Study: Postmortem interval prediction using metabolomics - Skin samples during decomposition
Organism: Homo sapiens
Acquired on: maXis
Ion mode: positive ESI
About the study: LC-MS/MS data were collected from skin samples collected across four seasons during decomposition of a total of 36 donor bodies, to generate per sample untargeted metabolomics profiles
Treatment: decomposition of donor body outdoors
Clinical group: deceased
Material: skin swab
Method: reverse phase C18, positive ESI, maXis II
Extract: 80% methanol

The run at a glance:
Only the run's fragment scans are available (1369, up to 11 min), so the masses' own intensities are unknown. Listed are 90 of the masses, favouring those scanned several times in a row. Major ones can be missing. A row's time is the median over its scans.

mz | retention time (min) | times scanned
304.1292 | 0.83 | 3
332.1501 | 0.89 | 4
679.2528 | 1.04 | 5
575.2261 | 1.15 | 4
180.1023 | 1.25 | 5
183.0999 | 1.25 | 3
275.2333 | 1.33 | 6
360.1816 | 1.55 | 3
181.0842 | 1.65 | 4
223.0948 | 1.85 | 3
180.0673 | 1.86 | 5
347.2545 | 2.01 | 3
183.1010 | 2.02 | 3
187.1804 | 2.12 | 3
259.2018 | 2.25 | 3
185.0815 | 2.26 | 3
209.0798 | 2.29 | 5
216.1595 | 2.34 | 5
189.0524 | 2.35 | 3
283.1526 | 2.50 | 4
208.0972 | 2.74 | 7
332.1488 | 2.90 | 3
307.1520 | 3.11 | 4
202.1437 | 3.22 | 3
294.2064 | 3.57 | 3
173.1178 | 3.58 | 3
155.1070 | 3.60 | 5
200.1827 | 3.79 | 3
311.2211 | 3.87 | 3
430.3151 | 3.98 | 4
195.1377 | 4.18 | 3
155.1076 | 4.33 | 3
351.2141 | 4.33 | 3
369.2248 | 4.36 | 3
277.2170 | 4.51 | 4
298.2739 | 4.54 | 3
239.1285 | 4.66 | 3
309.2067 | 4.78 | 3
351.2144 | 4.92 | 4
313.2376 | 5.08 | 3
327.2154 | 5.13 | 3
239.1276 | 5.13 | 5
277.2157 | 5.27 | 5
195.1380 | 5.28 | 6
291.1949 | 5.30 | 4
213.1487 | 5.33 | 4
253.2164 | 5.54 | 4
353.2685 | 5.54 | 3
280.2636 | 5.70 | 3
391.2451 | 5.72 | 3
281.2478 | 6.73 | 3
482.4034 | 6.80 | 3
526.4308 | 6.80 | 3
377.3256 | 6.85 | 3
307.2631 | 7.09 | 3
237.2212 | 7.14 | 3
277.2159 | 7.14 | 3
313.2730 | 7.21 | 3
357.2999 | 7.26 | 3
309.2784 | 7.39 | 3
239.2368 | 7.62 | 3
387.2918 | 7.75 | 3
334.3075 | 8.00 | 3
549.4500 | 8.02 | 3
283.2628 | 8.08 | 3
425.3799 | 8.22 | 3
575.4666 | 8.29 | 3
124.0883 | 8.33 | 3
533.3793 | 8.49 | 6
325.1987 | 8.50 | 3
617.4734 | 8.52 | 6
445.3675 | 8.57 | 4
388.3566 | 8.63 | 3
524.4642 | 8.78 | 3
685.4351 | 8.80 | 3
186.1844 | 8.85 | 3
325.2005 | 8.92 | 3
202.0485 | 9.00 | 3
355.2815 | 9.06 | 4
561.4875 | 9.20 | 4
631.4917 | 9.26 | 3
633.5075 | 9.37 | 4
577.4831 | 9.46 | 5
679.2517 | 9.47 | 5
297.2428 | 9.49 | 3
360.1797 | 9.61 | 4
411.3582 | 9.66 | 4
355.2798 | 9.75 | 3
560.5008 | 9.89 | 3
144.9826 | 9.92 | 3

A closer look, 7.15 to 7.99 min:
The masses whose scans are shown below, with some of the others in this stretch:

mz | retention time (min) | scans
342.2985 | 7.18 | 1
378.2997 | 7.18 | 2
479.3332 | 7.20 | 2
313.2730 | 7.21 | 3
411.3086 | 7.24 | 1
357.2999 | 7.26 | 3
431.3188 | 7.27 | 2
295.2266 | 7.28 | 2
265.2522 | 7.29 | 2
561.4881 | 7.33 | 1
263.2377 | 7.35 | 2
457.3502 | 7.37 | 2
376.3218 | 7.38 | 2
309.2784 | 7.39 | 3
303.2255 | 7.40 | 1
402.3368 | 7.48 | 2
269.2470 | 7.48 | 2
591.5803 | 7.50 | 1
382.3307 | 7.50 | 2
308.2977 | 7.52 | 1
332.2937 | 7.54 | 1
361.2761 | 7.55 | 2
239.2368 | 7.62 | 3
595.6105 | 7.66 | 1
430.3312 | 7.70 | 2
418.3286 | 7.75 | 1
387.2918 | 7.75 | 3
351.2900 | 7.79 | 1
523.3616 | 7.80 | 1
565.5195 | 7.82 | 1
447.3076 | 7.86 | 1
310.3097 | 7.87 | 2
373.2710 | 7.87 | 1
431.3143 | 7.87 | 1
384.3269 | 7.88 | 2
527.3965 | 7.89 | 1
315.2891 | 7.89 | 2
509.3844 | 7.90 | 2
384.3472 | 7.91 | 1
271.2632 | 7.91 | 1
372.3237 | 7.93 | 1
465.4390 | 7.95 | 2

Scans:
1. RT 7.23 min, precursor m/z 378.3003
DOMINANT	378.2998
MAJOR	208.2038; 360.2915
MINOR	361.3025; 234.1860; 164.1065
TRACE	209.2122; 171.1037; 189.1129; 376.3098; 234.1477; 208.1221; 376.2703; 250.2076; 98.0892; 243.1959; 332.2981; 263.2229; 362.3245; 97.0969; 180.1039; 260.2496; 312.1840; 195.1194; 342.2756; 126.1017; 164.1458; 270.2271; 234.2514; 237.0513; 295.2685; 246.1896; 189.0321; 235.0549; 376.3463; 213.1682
Best ion formula, uncertain: C23H40NO3+.
Peaks:
  378.2998: C23H40NO3+ (precursor)
  360.2915: C23H38NO2+ (loss of H2O)
  342.2756: C23H36NO+ (loss of 2 H2O)
  332.2981: C22H38NO+ (loss of CH2O2)
  243.1959: C14H27O3+
  234.1860: C15H24NO+
  234.1477: C14H20NO2+
  208.2038: C14H26N+
  180.1039: C10H14NO2+
  164.1065: C10H14NO+

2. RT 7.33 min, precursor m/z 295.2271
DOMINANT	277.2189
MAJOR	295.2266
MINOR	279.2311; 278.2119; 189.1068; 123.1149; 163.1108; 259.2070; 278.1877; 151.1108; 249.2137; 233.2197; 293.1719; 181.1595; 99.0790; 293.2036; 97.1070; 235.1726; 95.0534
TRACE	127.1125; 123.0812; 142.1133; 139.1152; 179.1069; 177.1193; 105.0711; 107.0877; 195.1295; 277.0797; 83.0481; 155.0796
The ion is C18H31O3+.
Peaks:
  295.2266: C18H31O3+ (precursor)
  277.2189: C18H29O2+ (loss of H2O)
  259.2070: C18H27O+ (loss of 2 H2O)
  181.1595: C12H21O+
  179.1069: C11H15O2+
  163.1108: C11H15O+
  151.1108: C10H15O+
  127.1125: C8H15O+
  123.0812: C8H11O+
  105.0711: C8H9+
  99.0790: C6H11O+
  83.0481: C5H7O+

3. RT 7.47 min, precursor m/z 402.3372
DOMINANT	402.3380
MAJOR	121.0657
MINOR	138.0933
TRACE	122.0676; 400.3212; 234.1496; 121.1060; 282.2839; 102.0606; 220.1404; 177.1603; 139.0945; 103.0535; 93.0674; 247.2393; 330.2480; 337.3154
The ion is C26H44NO2+. Class: Phenols.
Peaks:
  402.3380: C26H44NO2+ (precursor)
  234.1496: C14H20NO2+
  121.0657: C8H9O+
  103.0535: C8H7+

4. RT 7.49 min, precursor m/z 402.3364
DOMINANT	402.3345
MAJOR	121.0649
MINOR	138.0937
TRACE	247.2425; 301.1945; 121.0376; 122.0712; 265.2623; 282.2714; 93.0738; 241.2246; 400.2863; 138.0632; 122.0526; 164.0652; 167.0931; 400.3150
The ion is C26H44NO2+. Class: Phenols.
Peaks:
  402.3345: C26H44NO2+ (precursor)
  247.2425: C18H31+
  121.0649: C8H9O+

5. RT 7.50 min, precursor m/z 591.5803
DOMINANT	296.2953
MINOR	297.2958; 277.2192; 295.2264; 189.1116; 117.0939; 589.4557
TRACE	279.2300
The ion at 296.2953 would be the monomer if this is a proton-bound dimer. Tentative formulas, best first: C38H75N2O2+ 0.28.

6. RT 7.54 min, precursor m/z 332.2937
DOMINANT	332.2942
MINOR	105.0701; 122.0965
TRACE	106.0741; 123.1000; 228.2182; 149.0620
Likely formula C22H37NO ([M+H]+, ion C22H38NO+). Class: Fatty Acyls.
Peaks:
  332.2942: C22H38NO+ (precursor)
  122.0965: C8H12N+
  105.0701: C8H9+

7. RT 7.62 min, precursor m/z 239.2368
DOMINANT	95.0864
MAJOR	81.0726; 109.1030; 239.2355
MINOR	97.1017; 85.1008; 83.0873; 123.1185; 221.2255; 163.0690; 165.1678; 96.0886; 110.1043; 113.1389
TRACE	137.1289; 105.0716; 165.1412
The ion is C16H31O+. Class: Fatty Acyls.
Peaks:
  239.2355: C16H31O+ (precursor)
  221.2255: C16H29+ (loss of H2O)
  123.1185: C9H15+
  109.1030: C8H13+
  97.1017: C7H13+
  95.0864: C7H11+
  85.1008: C6H13+
  83.0873: C6H11+

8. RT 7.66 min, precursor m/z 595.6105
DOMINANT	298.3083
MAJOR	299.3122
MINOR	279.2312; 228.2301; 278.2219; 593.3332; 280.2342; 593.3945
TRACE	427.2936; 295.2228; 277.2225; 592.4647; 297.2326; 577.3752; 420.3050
Best ion formula, uncertain: C38H79N2O2+. This ion alone may not settle the call.
Peaks:
  298.3083: C19H40NO+
  279.2312: C18H31O2+
  228.2301: C14H30NO+

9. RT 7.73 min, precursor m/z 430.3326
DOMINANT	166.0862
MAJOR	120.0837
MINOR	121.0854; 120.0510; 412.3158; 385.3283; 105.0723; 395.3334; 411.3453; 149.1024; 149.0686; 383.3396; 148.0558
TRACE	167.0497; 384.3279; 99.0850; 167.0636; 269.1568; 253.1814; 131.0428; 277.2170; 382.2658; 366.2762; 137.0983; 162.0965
The ion is C27H44NO3+.
Peaks:
  384.3279: C26H42NO+ (loss of CH2O2)
  366.2762: C25H36NO+
  277.2170: C18H29O2+
  253.1814: C15H25O3+
  167.0497: C12H7O+
  166.0862: C9H12NO2+

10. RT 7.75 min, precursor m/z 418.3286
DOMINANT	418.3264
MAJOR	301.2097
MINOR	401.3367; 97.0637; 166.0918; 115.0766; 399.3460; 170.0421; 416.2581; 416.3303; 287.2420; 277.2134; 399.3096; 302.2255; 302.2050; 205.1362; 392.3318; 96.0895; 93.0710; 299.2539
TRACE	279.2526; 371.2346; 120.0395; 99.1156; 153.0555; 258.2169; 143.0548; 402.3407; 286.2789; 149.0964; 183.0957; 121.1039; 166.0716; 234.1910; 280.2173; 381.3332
Best ion formula, uncertain: C24H45NNaO3+. This ion alone may not settle the call.

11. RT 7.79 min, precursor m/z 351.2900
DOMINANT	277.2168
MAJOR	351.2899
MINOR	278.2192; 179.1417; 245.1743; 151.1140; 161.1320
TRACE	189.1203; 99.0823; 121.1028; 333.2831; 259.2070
The ion is C22H39O3+.
Peaks:
  351.2899: C22H39O3+ (precursor)
  277.2168: C18H29O2+ (loss of C4H10O)
  179.1417: C12H19O+
  161.1320: C12H17+
  121.1028: C9H13+
  99.0823: C6H11O+

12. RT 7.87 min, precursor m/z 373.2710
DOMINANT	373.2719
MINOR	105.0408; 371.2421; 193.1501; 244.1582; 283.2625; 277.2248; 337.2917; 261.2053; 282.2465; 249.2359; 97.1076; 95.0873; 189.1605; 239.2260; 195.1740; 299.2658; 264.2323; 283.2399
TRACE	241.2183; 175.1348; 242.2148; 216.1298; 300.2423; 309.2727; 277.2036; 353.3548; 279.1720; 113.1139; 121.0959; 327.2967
The ion is C22H38NaO3+. This ion alone may not settle the call.

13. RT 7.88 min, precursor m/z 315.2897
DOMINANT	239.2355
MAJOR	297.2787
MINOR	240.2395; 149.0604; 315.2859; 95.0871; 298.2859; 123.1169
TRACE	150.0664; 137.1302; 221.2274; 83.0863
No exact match. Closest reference: Ceratodictyol, CCCCCCCCCCC(O)C=CCCCOCC(O)CO ([M+H]+ 331.2843), shifted by -15.9949 (-O). So [M+H]+ of C19H38O3. Suggests one oxygen fewer (a deoxy form). Treat the relationship as a lead only.
Peaks:
  315.2859: C19H39O3+ (precursor)
  297.2787: C19H37O2+ (loss of H2O)
  239.2355: C16H31O+ (loss of C3H8O2)
  221.2274: C16H29+
  123.1169: C9H15+
  95.0871: C7H11+
  83.0863: C6H11+

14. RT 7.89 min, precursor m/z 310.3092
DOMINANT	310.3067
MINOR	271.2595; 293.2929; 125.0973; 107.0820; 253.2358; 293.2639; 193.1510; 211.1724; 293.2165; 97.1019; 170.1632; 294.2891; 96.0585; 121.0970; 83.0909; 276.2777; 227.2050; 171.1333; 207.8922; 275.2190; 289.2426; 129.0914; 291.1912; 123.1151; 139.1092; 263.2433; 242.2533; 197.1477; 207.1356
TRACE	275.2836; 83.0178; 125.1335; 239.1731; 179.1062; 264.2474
By mass alone: 125.1335 C9H17+, 97.1019 C7H13+.

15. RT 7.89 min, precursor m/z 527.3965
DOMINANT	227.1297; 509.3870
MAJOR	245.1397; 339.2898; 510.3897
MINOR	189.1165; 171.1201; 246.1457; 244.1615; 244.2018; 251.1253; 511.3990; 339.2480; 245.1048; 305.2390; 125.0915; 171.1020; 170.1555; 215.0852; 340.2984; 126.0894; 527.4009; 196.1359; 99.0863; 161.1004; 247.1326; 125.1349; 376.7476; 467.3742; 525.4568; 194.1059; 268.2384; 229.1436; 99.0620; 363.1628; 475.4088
Best ion formula, uncertain: C30H55O7+.
Peaks:
  527.4009: C30H55O7+ (precursor)
  509.3870: C30H53O6+ (loss of H2O)
  467.3742: C28H51O5+ (loss of C2H4O2)
  339.2898: C21H39O3+
  251.1253: C14H19O4+
  247.1326: C15H19O3+
  245.1397: C12H21O5+
  245.1048: C11H17O6+
  229.1436: C12H21O4+
  227.1297: C12H19O4+
  171.1020: C9H15O3+

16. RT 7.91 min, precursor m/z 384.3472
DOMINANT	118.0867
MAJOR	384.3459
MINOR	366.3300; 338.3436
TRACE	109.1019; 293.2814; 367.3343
[M+H]+ of C23H45NO3; probably N-Stearoyl valine, CCCCCCCCCCCCCCCCCC(=O)NC(C(=O)O)C(C)C or a near isomer. Class: Carboxylic acids and derivatives.
Peaks:
  384.3459: C23H46NO3+ (precursor)
  338.3436: C22H44NO+ (loss of CH2O2)
  293.2814: C20H37O+ (loss of C3H9NO2)
  118.0867: C5H12NO2+
  109.1019: C8H13+
Chance of each structure for C23H45NO3 [M+H]+:
  N-Stearoyl valine, CCCCCCCCCCCCCCCCCC(=O)NC(C(=O)O)C(C)C, p=0.18
  none of these, p=0.82

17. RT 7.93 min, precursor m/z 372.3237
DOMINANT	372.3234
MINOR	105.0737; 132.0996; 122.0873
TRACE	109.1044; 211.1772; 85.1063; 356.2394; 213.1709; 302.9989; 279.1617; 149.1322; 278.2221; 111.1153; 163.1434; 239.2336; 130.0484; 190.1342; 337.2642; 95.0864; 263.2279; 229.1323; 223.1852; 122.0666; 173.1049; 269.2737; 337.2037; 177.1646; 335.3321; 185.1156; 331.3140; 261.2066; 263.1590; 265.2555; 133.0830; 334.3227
Best ion formula, uncertain: C23H43NNaO+. This ion alone may not settle the call.

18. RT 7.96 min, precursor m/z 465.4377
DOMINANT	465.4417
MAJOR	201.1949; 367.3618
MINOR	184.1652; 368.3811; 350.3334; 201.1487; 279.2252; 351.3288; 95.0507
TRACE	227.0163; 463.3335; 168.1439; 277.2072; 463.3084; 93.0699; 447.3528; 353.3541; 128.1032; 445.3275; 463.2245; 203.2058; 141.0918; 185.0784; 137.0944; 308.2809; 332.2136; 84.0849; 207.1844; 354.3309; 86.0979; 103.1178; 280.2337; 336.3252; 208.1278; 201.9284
By mass alone: 95.0507 C6H7O+, 86.0979 C5H12N+.

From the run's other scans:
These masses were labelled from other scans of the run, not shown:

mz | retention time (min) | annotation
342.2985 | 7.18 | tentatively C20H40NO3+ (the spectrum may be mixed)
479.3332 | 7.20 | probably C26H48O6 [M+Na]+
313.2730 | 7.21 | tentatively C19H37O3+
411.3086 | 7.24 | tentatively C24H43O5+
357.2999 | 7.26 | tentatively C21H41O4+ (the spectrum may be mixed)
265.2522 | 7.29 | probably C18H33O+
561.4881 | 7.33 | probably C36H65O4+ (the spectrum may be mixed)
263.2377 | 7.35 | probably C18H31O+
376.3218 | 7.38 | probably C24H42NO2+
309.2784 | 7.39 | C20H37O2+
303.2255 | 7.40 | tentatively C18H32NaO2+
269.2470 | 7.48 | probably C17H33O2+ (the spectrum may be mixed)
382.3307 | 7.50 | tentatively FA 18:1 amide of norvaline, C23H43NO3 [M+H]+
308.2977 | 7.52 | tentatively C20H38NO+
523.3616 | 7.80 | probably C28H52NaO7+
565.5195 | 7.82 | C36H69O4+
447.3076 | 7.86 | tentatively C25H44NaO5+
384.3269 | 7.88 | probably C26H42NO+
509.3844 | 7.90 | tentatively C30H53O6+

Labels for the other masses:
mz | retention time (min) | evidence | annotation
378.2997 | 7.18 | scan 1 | tentatively C23H40NO3+
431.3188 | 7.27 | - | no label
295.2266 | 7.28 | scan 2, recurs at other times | C18H31O3+ (perhaps background, or a peak's tail)
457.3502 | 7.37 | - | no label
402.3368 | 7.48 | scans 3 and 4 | C26H44NO2+
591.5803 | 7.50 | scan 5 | no label
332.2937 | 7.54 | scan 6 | probably C22H37NO [M+H]+
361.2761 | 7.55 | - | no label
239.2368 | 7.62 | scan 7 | C16H31O+
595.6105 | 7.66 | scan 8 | tentatively C38H79N2O2+
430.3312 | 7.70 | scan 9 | C27H44NO3+
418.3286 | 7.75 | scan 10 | tentatively C24H45NNaO3+
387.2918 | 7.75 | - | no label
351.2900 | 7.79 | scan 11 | C22H39O3+
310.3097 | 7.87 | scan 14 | no label
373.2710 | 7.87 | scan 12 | probably C22H38NaO3+
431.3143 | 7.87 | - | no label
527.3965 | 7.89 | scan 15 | tentatively C30H55O7+
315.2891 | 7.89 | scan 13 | probably C19H38O3 [M+H]+
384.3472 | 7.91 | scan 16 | likely N-Stearoyl valine or an isomer, C23H45NO3 [M+H]+
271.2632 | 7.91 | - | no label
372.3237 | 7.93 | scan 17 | tentatively C23H43NNaO+
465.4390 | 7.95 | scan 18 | no label